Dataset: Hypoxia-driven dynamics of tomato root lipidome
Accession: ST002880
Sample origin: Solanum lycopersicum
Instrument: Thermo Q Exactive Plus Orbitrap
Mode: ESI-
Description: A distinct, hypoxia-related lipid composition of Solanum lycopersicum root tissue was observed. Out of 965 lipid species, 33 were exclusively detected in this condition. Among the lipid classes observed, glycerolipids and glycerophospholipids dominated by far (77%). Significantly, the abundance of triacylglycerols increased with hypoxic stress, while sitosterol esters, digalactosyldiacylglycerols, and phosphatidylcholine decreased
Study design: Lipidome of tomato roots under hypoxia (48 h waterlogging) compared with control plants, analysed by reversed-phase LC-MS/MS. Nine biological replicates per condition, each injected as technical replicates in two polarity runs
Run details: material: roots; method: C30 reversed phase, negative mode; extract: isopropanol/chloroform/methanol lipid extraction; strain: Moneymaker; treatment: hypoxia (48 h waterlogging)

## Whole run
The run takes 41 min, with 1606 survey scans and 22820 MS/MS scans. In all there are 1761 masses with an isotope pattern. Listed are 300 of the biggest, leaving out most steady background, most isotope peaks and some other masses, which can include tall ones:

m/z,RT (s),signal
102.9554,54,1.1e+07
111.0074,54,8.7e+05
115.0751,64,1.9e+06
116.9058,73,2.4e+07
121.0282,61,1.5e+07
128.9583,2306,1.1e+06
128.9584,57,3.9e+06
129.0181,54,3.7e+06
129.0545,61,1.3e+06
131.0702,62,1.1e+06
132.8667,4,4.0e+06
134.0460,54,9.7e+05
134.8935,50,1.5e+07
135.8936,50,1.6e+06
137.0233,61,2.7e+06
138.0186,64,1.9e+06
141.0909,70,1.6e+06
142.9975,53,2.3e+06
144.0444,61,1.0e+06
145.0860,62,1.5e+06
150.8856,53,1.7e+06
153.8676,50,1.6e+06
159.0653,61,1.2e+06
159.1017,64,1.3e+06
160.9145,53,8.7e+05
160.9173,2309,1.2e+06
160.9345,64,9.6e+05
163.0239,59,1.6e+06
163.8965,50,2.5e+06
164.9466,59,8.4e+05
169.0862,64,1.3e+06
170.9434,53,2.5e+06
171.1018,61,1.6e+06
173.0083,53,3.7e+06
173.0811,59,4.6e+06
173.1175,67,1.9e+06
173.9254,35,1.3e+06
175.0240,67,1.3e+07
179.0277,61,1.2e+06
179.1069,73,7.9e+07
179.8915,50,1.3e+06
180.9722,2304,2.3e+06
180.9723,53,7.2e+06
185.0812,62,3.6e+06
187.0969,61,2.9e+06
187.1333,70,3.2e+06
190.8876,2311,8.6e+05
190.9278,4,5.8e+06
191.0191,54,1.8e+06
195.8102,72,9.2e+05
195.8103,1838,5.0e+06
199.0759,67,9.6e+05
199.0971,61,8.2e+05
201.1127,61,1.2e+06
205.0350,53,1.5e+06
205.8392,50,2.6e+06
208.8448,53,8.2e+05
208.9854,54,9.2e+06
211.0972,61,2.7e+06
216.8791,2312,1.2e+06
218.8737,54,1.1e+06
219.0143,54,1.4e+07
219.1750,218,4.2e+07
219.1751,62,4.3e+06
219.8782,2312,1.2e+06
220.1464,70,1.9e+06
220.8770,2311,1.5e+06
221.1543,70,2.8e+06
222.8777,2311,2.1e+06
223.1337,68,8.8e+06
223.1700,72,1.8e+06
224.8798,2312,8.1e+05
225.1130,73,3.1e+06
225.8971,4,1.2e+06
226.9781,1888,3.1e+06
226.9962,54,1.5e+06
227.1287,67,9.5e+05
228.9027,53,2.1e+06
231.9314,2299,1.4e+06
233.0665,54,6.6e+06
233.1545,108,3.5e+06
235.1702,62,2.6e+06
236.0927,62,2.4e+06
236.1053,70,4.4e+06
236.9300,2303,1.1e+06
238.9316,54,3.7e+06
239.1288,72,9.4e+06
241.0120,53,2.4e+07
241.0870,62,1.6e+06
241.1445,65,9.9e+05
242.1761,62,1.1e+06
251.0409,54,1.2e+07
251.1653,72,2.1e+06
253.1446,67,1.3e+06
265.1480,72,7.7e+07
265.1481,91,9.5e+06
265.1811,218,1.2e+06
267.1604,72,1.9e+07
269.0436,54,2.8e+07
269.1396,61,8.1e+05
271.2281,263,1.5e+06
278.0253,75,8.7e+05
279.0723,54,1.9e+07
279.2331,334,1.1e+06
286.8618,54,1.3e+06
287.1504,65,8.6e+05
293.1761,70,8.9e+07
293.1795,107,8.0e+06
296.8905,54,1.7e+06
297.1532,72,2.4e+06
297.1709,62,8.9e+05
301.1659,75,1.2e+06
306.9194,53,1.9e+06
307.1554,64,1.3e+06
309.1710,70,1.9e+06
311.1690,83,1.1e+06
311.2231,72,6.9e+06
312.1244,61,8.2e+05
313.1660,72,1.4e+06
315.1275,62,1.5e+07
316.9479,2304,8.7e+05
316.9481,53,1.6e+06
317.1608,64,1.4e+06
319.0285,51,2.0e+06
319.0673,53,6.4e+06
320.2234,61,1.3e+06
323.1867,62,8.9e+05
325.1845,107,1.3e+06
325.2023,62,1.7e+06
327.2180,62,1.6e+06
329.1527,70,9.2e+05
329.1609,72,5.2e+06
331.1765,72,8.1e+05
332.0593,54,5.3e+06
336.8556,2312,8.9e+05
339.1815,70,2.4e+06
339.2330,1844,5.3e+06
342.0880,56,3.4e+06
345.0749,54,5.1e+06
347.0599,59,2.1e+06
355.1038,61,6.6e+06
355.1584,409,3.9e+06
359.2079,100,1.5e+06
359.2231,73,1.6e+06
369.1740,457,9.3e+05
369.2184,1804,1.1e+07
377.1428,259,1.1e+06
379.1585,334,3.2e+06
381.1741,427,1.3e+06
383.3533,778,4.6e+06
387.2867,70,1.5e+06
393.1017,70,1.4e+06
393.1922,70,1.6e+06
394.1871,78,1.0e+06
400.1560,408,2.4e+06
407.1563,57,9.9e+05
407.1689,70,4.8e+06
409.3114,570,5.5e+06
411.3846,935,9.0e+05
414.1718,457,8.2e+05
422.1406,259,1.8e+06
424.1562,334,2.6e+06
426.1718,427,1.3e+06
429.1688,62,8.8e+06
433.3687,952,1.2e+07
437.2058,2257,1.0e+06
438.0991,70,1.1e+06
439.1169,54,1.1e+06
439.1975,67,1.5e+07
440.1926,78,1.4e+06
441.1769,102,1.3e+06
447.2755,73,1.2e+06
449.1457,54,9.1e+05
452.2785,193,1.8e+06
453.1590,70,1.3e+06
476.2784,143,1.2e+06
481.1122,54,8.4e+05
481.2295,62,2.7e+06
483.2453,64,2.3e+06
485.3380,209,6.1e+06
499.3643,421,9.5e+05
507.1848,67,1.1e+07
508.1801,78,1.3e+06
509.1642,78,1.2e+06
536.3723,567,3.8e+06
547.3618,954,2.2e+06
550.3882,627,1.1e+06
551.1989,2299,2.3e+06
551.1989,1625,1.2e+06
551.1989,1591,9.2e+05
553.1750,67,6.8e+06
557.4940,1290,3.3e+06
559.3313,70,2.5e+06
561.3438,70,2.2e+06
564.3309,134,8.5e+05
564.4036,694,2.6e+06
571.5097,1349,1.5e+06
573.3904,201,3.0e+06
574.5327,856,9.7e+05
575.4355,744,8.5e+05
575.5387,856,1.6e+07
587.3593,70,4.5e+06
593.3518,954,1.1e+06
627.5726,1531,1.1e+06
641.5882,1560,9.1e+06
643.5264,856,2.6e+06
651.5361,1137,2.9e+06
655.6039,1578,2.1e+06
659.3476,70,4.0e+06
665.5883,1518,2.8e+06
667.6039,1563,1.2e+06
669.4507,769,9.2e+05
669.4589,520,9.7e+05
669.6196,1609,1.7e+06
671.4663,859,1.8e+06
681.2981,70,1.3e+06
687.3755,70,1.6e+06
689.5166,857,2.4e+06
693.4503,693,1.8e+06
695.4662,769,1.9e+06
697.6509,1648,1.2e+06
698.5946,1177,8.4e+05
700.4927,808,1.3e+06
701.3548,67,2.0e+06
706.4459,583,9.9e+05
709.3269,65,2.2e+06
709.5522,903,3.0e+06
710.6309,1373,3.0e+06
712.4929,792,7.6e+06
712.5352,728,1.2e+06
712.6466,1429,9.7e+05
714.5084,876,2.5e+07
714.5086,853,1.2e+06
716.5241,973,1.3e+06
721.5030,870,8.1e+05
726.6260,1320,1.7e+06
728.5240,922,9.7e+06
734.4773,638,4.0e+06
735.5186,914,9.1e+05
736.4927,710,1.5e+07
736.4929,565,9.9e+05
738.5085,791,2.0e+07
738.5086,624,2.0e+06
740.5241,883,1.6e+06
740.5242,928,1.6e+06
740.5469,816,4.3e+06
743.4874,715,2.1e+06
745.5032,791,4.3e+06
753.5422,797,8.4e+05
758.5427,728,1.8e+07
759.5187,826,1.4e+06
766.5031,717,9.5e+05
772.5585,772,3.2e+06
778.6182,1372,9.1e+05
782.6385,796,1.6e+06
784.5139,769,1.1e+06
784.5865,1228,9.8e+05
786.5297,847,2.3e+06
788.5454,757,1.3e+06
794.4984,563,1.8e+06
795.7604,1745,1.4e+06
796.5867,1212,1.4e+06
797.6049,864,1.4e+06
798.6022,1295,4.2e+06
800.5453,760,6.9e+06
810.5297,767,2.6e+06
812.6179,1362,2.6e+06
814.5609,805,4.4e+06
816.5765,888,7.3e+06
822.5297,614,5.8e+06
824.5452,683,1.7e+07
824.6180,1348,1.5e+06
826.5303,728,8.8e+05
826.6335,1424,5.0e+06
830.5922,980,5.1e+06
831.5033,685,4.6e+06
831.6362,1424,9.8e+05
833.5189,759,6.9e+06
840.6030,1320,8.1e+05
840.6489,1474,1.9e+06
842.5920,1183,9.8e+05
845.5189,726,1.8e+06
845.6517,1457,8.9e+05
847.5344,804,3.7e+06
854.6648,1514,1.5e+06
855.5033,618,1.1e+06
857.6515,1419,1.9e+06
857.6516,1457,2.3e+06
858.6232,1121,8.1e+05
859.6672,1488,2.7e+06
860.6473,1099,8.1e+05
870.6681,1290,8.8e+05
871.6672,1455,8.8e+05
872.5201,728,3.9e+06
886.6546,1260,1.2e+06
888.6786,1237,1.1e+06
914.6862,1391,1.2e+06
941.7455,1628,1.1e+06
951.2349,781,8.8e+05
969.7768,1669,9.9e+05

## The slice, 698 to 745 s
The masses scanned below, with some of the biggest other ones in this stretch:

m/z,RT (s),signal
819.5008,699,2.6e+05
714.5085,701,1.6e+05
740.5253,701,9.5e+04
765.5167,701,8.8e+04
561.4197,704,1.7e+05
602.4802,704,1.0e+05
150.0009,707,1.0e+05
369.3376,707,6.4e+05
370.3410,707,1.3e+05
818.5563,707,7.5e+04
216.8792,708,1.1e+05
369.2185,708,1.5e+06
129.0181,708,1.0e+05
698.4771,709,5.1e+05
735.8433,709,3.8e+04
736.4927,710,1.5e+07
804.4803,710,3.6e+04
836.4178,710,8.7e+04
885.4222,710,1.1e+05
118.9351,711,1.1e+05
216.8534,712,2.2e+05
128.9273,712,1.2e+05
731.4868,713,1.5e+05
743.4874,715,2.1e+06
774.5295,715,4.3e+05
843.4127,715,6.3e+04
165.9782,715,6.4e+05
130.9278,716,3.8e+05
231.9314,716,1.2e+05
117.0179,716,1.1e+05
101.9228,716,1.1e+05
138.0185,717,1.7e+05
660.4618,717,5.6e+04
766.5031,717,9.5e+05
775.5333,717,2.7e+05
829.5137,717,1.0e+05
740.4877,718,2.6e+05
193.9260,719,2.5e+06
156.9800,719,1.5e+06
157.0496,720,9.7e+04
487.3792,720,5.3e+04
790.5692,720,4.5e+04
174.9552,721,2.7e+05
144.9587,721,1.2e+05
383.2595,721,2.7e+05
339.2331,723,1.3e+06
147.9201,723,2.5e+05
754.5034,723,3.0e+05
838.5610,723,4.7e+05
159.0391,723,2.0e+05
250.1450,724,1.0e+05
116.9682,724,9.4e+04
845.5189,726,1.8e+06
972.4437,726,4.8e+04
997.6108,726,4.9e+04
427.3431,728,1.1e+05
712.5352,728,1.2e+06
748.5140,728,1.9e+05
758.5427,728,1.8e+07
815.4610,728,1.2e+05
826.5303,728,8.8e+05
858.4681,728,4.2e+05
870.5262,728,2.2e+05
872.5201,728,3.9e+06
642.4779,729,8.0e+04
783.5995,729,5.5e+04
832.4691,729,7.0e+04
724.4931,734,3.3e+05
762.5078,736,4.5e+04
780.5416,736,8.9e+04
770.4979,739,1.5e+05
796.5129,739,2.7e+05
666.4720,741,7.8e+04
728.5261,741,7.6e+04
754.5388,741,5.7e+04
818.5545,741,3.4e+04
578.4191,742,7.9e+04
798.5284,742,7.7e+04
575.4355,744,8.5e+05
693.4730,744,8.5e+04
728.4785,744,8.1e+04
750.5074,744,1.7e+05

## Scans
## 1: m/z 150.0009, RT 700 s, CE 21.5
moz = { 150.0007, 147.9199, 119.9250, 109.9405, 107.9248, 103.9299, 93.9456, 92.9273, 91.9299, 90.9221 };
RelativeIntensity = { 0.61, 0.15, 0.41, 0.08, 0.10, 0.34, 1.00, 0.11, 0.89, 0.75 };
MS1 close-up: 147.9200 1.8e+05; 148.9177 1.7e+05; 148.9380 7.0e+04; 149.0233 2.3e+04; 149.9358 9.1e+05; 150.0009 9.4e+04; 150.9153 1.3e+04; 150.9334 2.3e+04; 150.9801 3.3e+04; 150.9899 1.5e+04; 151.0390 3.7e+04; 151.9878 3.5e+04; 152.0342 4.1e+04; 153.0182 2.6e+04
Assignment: Reads as inorganic or metal-containing ion. Estimated probability 0.80. The spectrum may be mixed.

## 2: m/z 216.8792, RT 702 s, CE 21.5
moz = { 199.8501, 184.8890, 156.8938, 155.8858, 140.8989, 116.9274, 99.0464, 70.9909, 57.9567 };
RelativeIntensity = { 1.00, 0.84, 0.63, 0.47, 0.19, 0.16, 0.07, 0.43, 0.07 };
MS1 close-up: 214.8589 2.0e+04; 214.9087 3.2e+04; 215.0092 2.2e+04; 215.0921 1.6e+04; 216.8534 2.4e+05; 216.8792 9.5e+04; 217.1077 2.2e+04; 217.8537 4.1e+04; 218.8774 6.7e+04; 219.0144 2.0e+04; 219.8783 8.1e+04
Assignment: Reads as inorganic or metal-containing ion. Estimated probability 0.80. The spectrum may be mixed.

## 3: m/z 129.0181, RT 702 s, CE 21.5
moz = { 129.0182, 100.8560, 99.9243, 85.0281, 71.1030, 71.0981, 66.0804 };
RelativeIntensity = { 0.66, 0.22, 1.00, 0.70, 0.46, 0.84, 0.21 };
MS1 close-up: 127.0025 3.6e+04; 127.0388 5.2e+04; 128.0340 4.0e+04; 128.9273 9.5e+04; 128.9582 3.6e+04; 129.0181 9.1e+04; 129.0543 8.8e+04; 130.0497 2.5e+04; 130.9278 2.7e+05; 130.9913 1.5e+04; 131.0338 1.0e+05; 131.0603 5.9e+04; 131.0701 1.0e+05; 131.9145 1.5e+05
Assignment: Reads as inorganic or metal-containing ion. This scan alone may not settle the call. Estimated probability 0.78. The spectrum may be mixed.

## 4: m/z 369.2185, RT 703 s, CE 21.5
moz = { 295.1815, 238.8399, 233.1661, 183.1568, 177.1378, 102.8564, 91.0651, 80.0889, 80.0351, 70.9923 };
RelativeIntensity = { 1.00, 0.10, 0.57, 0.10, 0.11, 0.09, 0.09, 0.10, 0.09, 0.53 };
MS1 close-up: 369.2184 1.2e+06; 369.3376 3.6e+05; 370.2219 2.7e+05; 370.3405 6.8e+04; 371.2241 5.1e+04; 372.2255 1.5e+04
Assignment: Best ion formula, uncertain: C22H29N2O3-. This scan alone may not settle the call. Estimated probability 0.79.
Fragment ions: 80.0351 = CH6NO3-; 233.1661 = C14H21N2O- (C8H8O2 lost); 295.1815 = C19H23N2O- (C3H6O2 lost)

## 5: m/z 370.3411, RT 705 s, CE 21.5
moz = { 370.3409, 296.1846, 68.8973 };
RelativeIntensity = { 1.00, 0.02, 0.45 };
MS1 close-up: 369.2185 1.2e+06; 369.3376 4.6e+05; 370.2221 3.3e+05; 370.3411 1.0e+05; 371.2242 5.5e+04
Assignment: Best ion formula, uncertain: C23H45O3-. What was isolated is the M+1 isotope of that ion. The spectrum may be mixed.

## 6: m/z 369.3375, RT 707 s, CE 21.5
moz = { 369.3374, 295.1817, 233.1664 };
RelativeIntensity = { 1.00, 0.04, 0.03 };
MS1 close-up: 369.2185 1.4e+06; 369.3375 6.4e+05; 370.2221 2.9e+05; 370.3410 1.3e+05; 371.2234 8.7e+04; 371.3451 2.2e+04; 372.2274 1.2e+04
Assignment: Composition C23H45O3-; not identified further. This scan alone may not settle the call. The spectrum may be mixed.

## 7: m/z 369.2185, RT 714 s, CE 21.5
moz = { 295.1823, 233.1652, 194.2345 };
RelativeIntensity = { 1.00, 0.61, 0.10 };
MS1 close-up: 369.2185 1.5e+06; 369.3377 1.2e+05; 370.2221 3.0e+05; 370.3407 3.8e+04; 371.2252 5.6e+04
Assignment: Best ion formula, uncertain: C22H29N2O3-. Estimated probability 0.50.
Fragment ions: 233.1652 = C14H21N2O- (C8H8O2 lost); 295.1823 = C19H23N2O- (C3H6O2 lost)

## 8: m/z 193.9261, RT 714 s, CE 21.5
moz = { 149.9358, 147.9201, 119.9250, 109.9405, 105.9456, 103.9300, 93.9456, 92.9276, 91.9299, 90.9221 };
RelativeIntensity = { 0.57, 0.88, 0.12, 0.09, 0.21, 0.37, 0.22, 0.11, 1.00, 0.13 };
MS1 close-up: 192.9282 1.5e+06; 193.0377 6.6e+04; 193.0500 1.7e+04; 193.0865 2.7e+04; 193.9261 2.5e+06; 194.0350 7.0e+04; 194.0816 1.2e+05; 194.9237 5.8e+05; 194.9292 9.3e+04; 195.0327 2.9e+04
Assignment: Reads as inorganic or metal-containing ion. Estimated probability 0.80.

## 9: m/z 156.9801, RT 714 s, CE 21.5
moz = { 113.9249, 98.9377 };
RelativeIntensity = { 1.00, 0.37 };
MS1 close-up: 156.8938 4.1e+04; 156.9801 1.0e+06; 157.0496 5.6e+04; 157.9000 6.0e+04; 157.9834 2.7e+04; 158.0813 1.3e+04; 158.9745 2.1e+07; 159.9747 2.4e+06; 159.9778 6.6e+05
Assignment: Reads as inorganic or metal-containing ion. Estimated probability 0.80.

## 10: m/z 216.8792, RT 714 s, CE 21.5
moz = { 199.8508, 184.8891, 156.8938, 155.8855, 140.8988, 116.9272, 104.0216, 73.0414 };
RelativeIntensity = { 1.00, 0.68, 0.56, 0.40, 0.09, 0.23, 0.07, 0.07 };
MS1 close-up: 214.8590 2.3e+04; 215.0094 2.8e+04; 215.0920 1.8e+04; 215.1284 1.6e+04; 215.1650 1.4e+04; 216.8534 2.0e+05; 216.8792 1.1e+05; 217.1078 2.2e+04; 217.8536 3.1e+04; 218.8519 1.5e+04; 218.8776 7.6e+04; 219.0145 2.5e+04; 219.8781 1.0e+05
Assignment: Reads as inorganic or metal-containing ion. Estimated probability 0.80. The spectrum may be mixed.

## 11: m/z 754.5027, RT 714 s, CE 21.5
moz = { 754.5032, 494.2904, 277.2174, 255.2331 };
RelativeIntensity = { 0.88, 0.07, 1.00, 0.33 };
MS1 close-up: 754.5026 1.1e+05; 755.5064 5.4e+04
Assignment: Likely formula C41H74NO9P ([M-H]-, ion C41H73NO9P-). Estimated probability 0.87. Likely class: Glycerophospholipids.
Fragment ions: 255.2331 = C16H31O2-; 277.2174 = C18H29O2-; 754.5032 = C41H73NO9P- precursor
Chance of each structure for C41H74NO9P [M-H]-: 8% CCC=CCC=CCC=CCCCCCCCC(=O)OC(COC(=O)CCCCCCCCCCCCCCC)COP(=O)(O)OCCNC(C)=O (in silico); 5% CCC=CCC=CCC=CCCCCCCCC(=O)OCC(COP(=O)(O)OCCNC(=O)CCCCC)OC(=O)CCCCCCCCCCC; 87% something else

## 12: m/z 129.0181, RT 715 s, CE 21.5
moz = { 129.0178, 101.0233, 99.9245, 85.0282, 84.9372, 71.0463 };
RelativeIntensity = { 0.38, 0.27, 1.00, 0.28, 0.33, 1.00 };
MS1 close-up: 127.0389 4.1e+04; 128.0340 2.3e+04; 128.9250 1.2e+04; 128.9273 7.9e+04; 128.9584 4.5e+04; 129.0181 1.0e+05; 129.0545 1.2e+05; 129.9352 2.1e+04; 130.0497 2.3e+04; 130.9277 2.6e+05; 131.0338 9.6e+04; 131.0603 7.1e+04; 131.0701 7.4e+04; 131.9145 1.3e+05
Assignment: Reads as inorganic or metal-containing ion. This scan alone may not settle the call. Estimated probability 0.78. The spectrum may be mixed.

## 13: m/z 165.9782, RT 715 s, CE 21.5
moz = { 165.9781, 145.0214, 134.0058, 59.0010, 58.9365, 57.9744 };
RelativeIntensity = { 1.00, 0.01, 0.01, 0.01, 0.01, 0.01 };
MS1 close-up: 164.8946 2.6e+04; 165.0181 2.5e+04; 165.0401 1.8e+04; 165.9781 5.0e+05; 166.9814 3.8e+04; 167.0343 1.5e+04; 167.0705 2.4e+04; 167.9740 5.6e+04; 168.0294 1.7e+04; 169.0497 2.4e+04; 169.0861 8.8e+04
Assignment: Reads as inorganic or metal-containing ion. This scan alone may not settle the call. Estimated probability 0.78.

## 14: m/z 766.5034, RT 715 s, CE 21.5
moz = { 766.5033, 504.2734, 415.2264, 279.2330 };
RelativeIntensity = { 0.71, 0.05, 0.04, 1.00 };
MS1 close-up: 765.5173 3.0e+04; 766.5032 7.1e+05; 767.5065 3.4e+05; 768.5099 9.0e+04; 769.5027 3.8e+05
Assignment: Likely formula C42H74NO9P ([M-H]-, ion C42H73NO9P-). Estimated probability 0.77. Likely class: Glycerophospholipids.
Fragment ions: 279.2330 = C18H31O2-; 415.2264 = C21H36O6P-; 504.2734 = C24H43NO8P-; 766.5033 = C42H73NO9P- precursor
Chance of each structure for C42H74NO9P [M-H]-: 15% CCCCCC=CCC=CCCCCCCCC(=O)OCC(COP(=O)(O)OCCNC=O)OC(=O)CCCCCCCC=CCC=CCCCCC (in silico); 85% something else

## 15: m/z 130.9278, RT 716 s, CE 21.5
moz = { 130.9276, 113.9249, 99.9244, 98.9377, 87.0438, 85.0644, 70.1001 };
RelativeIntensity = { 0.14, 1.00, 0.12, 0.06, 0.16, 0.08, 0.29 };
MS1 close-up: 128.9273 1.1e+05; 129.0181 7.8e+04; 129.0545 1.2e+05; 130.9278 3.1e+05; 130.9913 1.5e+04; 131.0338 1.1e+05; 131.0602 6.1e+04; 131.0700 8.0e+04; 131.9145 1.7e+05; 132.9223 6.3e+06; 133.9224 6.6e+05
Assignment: Reads as inorganic or metal-containing ion. Estimated probability 0.80.

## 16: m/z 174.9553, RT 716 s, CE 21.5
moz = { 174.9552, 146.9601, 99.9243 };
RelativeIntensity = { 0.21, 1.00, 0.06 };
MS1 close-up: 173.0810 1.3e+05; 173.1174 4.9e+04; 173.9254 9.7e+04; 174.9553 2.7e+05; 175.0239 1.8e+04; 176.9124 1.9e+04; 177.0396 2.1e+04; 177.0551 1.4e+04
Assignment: Reads as inorganic or metal-containing ion. Estimated probability 0.80.

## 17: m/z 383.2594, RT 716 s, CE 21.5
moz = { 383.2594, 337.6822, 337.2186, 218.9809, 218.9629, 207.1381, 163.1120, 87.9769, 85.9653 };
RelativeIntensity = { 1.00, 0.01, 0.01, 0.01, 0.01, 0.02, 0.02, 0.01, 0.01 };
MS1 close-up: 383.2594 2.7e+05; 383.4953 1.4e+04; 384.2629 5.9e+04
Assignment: Best ion formula, uncertain: C25H35O3-.

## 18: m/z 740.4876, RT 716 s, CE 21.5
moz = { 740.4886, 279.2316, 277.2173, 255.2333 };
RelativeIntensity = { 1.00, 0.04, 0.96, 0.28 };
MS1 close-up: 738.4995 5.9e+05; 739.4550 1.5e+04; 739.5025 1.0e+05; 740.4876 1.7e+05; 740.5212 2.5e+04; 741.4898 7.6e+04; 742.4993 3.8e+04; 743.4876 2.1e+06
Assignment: Tentatively CCC=CCC=CCC=CCCCCCCCCCC(=O)OCC(COP(=O)(O)OCCNC(=O)CCCCCCCCCCC)OC(=O)CC or a related isomer (C40H72NO9P, [M-H]-). Estimated probability 0.53. Likely class: Glycerophospholipids.
Fragment ions: 255.2333 = C16H31O2-; 277.2173 = C18H29O2-; 740.4886 = C40H71NO9P- precursor

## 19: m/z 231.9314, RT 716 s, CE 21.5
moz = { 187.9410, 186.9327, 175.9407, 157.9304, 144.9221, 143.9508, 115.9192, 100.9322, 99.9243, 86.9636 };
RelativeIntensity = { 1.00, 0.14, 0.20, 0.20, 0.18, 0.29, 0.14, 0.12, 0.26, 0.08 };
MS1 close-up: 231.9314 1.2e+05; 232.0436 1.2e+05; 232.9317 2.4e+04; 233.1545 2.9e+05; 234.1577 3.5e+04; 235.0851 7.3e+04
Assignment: Reads as inorganic or metal-containing ion. Estimated probability 0.80. The spectrum may be mixed.

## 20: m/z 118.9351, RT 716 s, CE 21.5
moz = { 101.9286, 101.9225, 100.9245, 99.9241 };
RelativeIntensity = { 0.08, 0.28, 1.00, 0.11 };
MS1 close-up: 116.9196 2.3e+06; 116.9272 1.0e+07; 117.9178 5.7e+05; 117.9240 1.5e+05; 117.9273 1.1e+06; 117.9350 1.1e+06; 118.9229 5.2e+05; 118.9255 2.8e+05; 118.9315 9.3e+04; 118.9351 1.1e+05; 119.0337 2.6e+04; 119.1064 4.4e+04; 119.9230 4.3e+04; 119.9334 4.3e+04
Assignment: Reads as inorganic or metal-containing ion. Estimated probability 0.80. The spectrum may be mixed.

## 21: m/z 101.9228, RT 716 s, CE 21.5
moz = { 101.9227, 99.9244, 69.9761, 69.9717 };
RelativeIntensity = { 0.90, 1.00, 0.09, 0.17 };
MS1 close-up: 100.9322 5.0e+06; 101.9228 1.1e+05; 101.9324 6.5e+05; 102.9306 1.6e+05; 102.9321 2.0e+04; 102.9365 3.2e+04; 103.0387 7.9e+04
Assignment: Reads as inorganic or metal-containing ion. Estimated probability 0.65. The spectrum may be mixed.

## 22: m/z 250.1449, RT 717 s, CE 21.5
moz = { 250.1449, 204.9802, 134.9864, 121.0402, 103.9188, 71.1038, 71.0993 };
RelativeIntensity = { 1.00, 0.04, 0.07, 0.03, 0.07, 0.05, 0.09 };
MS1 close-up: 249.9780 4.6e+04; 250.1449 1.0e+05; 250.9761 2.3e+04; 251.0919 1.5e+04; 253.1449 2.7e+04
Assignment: Reads as inorganic or metal-containing ion. This scan alone may not settle the call. Estimated probability 0.78.

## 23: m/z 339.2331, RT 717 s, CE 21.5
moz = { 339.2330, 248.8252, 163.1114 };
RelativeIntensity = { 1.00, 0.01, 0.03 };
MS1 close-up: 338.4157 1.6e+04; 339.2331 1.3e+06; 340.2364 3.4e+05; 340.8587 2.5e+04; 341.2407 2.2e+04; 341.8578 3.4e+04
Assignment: Likely 2,2`-Methylenebis(6-tert-butyl-p-cresol), Cc1cc(Cc2cc(C)cc(C(C)(C)C)c2O)c(O)c(C(C)(C)C)c1 (C23H32O2, [M-H]-).

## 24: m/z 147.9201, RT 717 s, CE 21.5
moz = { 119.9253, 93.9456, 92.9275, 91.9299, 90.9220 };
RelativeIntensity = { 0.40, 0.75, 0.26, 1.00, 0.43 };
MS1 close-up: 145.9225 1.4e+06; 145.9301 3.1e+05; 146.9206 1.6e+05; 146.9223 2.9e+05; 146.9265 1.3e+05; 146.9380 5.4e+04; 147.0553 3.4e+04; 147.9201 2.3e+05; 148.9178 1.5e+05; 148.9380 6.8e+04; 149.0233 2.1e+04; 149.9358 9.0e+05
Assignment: Reads as inorganic or metal-containing ion. Estimated probability 0.80.

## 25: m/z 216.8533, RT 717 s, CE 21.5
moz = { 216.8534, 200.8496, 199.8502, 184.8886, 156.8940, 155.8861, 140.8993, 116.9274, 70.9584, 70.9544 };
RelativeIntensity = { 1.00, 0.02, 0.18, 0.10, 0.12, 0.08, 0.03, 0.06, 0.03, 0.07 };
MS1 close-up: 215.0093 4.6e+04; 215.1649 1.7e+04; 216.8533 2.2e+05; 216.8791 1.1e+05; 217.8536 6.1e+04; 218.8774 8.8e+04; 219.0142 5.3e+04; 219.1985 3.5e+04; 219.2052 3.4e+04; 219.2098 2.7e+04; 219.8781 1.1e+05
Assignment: Reads as inorganic or metal-containing ion. Estimated probability 0.80.

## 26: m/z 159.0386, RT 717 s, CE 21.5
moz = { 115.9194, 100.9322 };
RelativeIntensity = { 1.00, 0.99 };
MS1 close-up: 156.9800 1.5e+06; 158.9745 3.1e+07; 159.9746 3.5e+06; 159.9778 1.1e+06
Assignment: Reads as inorganic or metal-containing ion. Estimated probability 0.80. The spectrum may be mixed.

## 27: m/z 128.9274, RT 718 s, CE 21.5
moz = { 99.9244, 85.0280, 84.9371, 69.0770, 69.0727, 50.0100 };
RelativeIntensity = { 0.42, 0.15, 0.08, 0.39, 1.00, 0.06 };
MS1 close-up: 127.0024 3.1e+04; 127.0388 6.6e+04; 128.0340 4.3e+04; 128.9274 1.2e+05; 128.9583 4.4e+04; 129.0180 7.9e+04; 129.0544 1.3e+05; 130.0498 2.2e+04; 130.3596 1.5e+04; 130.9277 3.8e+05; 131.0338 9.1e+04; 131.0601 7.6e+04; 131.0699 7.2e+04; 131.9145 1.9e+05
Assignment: Reads as inorganic or metal-containing ion. This scan alone may not settle the call. Estimated probability 0.78. The spectrum may be mixed.

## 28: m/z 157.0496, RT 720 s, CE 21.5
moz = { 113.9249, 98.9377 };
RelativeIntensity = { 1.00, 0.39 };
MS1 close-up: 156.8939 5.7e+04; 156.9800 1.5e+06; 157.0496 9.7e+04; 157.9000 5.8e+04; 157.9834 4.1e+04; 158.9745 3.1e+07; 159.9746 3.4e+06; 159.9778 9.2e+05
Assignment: Reads as inorganic or metal-containing ion. Estimated probability 0.80. The spectrum may be mixed.

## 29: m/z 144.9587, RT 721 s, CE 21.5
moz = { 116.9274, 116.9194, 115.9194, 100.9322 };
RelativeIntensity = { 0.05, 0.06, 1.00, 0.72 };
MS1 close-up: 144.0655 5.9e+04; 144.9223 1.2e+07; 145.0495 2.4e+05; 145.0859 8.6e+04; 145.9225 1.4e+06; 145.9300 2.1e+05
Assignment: Reads as inorganic or metal-containing ion. Estimated probability 0.80. The spectrum may be mixed.

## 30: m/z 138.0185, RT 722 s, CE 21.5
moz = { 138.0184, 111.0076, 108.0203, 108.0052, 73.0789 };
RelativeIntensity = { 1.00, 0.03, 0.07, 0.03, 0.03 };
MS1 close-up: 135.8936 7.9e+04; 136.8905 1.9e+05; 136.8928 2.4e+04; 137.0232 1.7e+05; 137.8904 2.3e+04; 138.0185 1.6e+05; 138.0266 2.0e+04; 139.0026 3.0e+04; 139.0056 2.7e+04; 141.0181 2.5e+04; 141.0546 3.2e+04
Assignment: Reads as inorganic or metal-containing ion. This scan alone may not settle the call. Estimated probability 0.78.

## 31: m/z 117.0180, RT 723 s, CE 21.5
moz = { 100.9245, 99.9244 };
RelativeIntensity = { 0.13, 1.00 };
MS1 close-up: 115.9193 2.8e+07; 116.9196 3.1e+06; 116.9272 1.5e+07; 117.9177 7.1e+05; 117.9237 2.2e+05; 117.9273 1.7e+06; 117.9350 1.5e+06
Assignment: Reads as inorganic or metal-containing ion. This scan alone may not settle the call. Estimated probability 0.78. The spectrum may be mixed.

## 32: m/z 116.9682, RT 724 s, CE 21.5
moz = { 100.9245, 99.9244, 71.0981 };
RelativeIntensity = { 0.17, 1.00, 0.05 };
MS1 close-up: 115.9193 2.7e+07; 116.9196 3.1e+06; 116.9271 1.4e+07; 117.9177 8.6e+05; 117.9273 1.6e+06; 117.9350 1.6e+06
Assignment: Reads as inorganic or metal-containing ion. This scan alone may not settle the call. Estimated probability 0.78. The spectrum may be mixed.

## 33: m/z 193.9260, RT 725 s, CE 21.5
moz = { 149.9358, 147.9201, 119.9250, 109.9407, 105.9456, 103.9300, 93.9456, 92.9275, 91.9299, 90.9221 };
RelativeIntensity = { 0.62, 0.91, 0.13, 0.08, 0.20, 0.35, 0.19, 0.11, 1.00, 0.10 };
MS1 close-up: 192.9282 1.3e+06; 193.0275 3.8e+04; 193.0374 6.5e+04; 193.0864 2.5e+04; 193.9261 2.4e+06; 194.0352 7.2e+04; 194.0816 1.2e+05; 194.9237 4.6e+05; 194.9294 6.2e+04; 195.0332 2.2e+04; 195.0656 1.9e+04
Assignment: Reads as inorganic or metal-containing ion. Estimated probability 0.80.

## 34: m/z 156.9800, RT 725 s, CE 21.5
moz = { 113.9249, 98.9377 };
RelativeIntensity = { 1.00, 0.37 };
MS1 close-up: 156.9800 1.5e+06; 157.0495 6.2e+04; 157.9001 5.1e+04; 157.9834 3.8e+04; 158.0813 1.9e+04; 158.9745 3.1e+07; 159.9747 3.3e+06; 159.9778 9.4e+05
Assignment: Reads as inorganic or metal-containing ion. Estimated probability 0.80.

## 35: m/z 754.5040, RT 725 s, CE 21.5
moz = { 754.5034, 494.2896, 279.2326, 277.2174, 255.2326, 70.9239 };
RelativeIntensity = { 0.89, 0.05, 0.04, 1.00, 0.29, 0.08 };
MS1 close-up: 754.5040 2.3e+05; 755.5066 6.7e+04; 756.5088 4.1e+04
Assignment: Likely formula C41H74NO9P ([M-H]-, ion C41H73NO9P-). Estimated probability 0.87. Likely class: Glycerophospholipids.
Fragment ions: 255.2326 = C16H31O2-; 277.2174 = C18H29O2-; 279.2326 = C18H31O2-; 494.2896 = C23H45NO8P-; 754.5034 = C41H73NO9P- precursor
Chance of each structure for C41H74NO9P [M-H]-: 8% CCC=CCC=CCC=CCCCCCCCC(=O)OC(COC(=O)CCCCCCCCCCCCCCC)COP(=O)(O)OCCNC(C)=O (in silico); 5% CCC=CCC=CCC=CCCCCCCCC(=O)OCC(COP(=O)(O)OCCNC(=O)CCCCC)OC(=O)CCCCCCCCCCC; 87% something else

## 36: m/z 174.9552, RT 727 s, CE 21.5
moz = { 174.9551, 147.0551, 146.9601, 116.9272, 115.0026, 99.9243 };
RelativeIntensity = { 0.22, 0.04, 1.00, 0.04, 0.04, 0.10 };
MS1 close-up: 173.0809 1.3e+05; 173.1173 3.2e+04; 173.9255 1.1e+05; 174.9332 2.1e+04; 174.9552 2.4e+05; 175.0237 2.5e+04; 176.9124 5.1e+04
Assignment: Reads as inorganic or metal-containing ion. Estimated probability 0.80.

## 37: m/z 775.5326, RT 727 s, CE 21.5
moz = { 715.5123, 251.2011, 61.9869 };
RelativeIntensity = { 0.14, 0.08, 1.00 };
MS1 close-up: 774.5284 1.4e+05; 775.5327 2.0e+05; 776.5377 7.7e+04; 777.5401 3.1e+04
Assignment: Composition C41H77NO10P-; not identified further. What was isolated is the M+1 isotope of that ion.

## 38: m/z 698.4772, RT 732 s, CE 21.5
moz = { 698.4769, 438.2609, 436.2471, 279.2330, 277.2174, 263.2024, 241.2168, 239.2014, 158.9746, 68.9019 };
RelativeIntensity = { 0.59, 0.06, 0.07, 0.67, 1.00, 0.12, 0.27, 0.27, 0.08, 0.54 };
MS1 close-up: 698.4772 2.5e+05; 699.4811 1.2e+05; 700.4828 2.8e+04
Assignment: phosphatidylethanolamine; PE 33:3; C38H70NO8P; [M-H]-. Sum composition; the individual chains are not resolved.
Fragment ions: 239.2014 = C15H27O2-; 241.2168 = C15H29O2-; 263.2024 = C17H27O2-; 277.2174 = C18H29O2-; 279.2330 = C18H31O2-; 436.2471 = C20H39NO7P-; 698.4769 = C38H69NO8P- precursor

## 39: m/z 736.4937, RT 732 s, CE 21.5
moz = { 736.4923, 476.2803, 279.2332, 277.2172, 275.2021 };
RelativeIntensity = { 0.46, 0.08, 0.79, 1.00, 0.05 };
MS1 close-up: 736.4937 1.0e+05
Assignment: Likely formula C41H72NO8P ([M-H]-, ion C41H71NO8P-). Estimated probability 0.99. Likely class: Glycerophospholipids.
Fragment ions: 275.2021 = C18H27O2-; 277.2172 = C18H29O2-; 279.2332 = C18H31O2-; 736.4923 = C41H71NO8P- precursor

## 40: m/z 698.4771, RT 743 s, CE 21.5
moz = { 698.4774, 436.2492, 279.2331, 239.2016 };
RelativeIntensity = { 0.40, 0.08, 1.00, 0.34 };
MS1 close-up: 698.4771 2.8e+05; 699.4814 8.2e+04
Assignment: [M-H]- of PE 15:1_18:2, C38H70NO8P (rule-based lipid annotation).
Fragment ions: 239.2016 = C15H27O2-; 279.2331 = C18H31O2-; 698.4774 = C38H69NO8P- precursor

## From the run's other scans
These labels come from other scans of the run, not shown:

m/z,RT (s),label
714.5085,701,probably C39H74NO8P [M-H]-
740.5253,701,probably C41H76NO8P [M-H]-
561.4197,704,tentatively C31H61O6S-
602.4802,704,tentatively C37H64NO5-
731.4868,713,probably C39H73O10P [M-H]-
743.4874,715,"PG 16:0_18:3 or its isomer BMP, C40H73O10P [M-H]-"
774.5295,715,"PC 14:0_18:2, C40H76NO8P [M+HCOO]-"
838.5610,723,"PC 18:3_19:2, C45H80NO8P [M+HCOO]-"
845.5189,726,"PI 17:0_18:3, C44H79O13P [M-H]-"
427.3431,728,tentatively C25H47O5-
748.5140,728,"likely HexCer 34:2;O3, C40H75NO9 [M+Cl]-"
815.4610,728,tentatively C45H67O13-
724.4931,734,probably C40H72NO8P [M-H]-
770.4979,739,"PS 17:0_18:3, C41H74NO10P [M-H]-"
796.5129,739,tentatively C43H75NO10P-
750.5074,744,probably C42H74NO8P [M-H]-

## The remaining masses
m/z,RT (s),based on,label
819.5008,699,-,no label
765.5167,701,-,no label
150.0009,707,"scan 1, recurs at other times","probably an inorganic or metal-containing ion (perhaps background, or a peak's tail)"
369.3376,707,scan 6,probably C23H45O3- (the spectrum may be mixed)
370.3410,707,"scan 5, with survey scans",probably an isotope peak of 369.3376
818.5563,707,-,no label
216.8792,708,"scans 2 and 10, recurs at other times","probably an inorganic or metal-containing ion (perhaps background, or a peak's tail)"
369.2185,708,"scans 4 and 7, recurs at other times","tentatively C22H29N2O3- (perhaps background, or a peak's tail)"
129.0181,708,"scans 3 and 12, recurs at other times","probably an inorganic or metal-containing ion (perhaps background, or a peak's tail)"
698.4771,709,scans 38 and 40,"PE 33:3, C38H70NO8P [M-H]-"
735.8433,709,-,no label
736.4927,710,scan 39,probably C41H72NO8P [M-H]-
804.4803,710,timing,probably [M-H+HCOONa]- of the molecule that gives 736.4927 (C41H72NO8P)
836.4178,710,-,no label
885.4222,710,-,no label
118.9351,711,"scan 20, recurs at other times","probably an inorganic or metal-containing ion (perhaps background, or a peak's tail)"
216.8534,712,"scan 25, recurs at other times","probably an inorganic or metal-containing ion (perhaps background, or a peak's tail)"
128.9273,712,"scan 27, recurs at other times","probably an inorganic or metal-containing ion (perhaps background, or a peak's tail)"
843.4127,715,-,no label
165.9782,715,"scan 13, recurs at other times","probably an inorganic or metal-containing ion (perhaps background, or a peak's tail)"
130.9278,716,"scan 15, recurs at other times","probably an inorganic or metal-containing ion (perhaps background, or a peak's tail)"
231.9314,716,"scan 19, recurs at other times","probably an inorganic or metal-containing ion (perhaps background, or a peak's tail)"
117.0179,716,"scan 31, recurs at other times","probably an inorganic or metal-containing ion (perhaps background, or a peak's tail)"
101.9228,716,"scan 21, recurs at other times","probably an inorganic or metal-containing ion (perhaps background, or a peak's tail)"
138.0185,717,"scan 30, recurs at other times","probably an inorganic or metal-containing ion (perhaps background, or a peak's tail)"
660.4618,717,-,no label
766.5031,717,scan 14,probably C42H74NO9P [M-H]-
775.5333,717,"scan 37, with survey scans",probably an isotope peak of 774.5295
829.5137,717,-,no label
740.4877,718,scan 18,"tentatively CCC=CCC=CCC=CCCCCCCCCCC(=O)OCC(COP(=O)(O)OCCNC(=O)CCCCCCCCCCC)OC(=O)CC or an isomer, C40H72NO9P [M-H]-"
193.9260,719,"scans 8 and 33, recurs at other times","probably an inorganic or metal-containing ion (perhaps background, or a peak's tail)"
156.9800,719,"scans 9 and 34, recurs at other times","probably an inorganic or metal-containing ion (perhaps background, or a peak's tail)"
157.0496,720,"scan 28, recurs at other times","probably an inorganic or metal-containing ion (perhaps background, or a peak's tail)"
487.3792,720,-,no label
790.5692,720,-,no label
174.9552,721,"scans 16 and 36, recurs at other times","probably an inorganic or metal-containing ion (perhaps background, or a peak's tail)"
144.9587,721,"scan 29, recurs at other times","probably an inorganic or metal-containing ion (perhaps background, or a peak's tail)"
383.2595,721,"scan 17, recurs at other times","tentatively C25H35O3- (perhaps background, or a peak's tail)"
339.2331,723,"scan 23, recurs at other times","likely 2,2`-Methylenebis(6-tert-butyl-p-cresol), C23H32O2 [M-H]-, usually a lab contaminant (perhaps background, or a peak's tail)"
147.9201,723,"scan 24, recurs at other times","probably an inorganic or metal-containing ion (perhaps background, or a peak's tail)"
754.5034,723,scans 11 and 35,probably C41H74NO9P [M-H]-
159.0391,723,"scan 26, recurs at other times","probably an inorganic or metal-containing ion (perhaps background, or a peak's tail)"
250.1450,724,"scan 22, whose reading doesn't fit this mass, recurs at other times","no label (perhaps background, or a peak's tail)"
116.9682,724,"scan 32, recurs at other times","probably an inorganic or metal-containing ion (perhaps background, or a peak's tail)"
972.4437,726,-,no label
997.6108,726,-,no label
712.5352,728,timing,probably [M-H]- of the molecule that gives 748.5140 (likely HexCer 34:2;O3)
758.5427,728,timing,probably [M+HCOO]- of the molecule that gives 748.5140 (likely HexCer 34:2;O3)
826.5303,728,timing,probably [M+CF3COO]- of the molecule that gives 748.5140 (likely HexCer 34:2;O3)
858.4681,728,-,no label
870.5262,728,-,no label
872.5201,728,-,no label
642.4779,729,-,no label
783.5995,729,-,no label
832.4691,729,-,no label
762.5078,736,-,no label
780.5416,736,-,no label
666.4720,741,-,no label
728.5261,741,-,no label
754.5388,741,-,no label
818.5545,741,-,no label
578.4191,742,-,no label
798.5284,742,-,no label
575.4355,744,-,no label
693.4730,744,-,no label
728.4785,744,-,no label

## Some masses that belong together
- At 710 s, 2 masses probably come from one molecule, C41H72NO8P: 736.4927 [M-H]- and 804.4803 [M-H+HCOONa]-.
- At 728 s, 4 masses probably come from one molecule, likely HexCer 34:2;O3 (C40H75NO9): 748.5140 [M+Cl]-, 712.5352 [M-H]-, 758.5427 [M+HCOO]- and 826.5303 [M+CF3COO]-.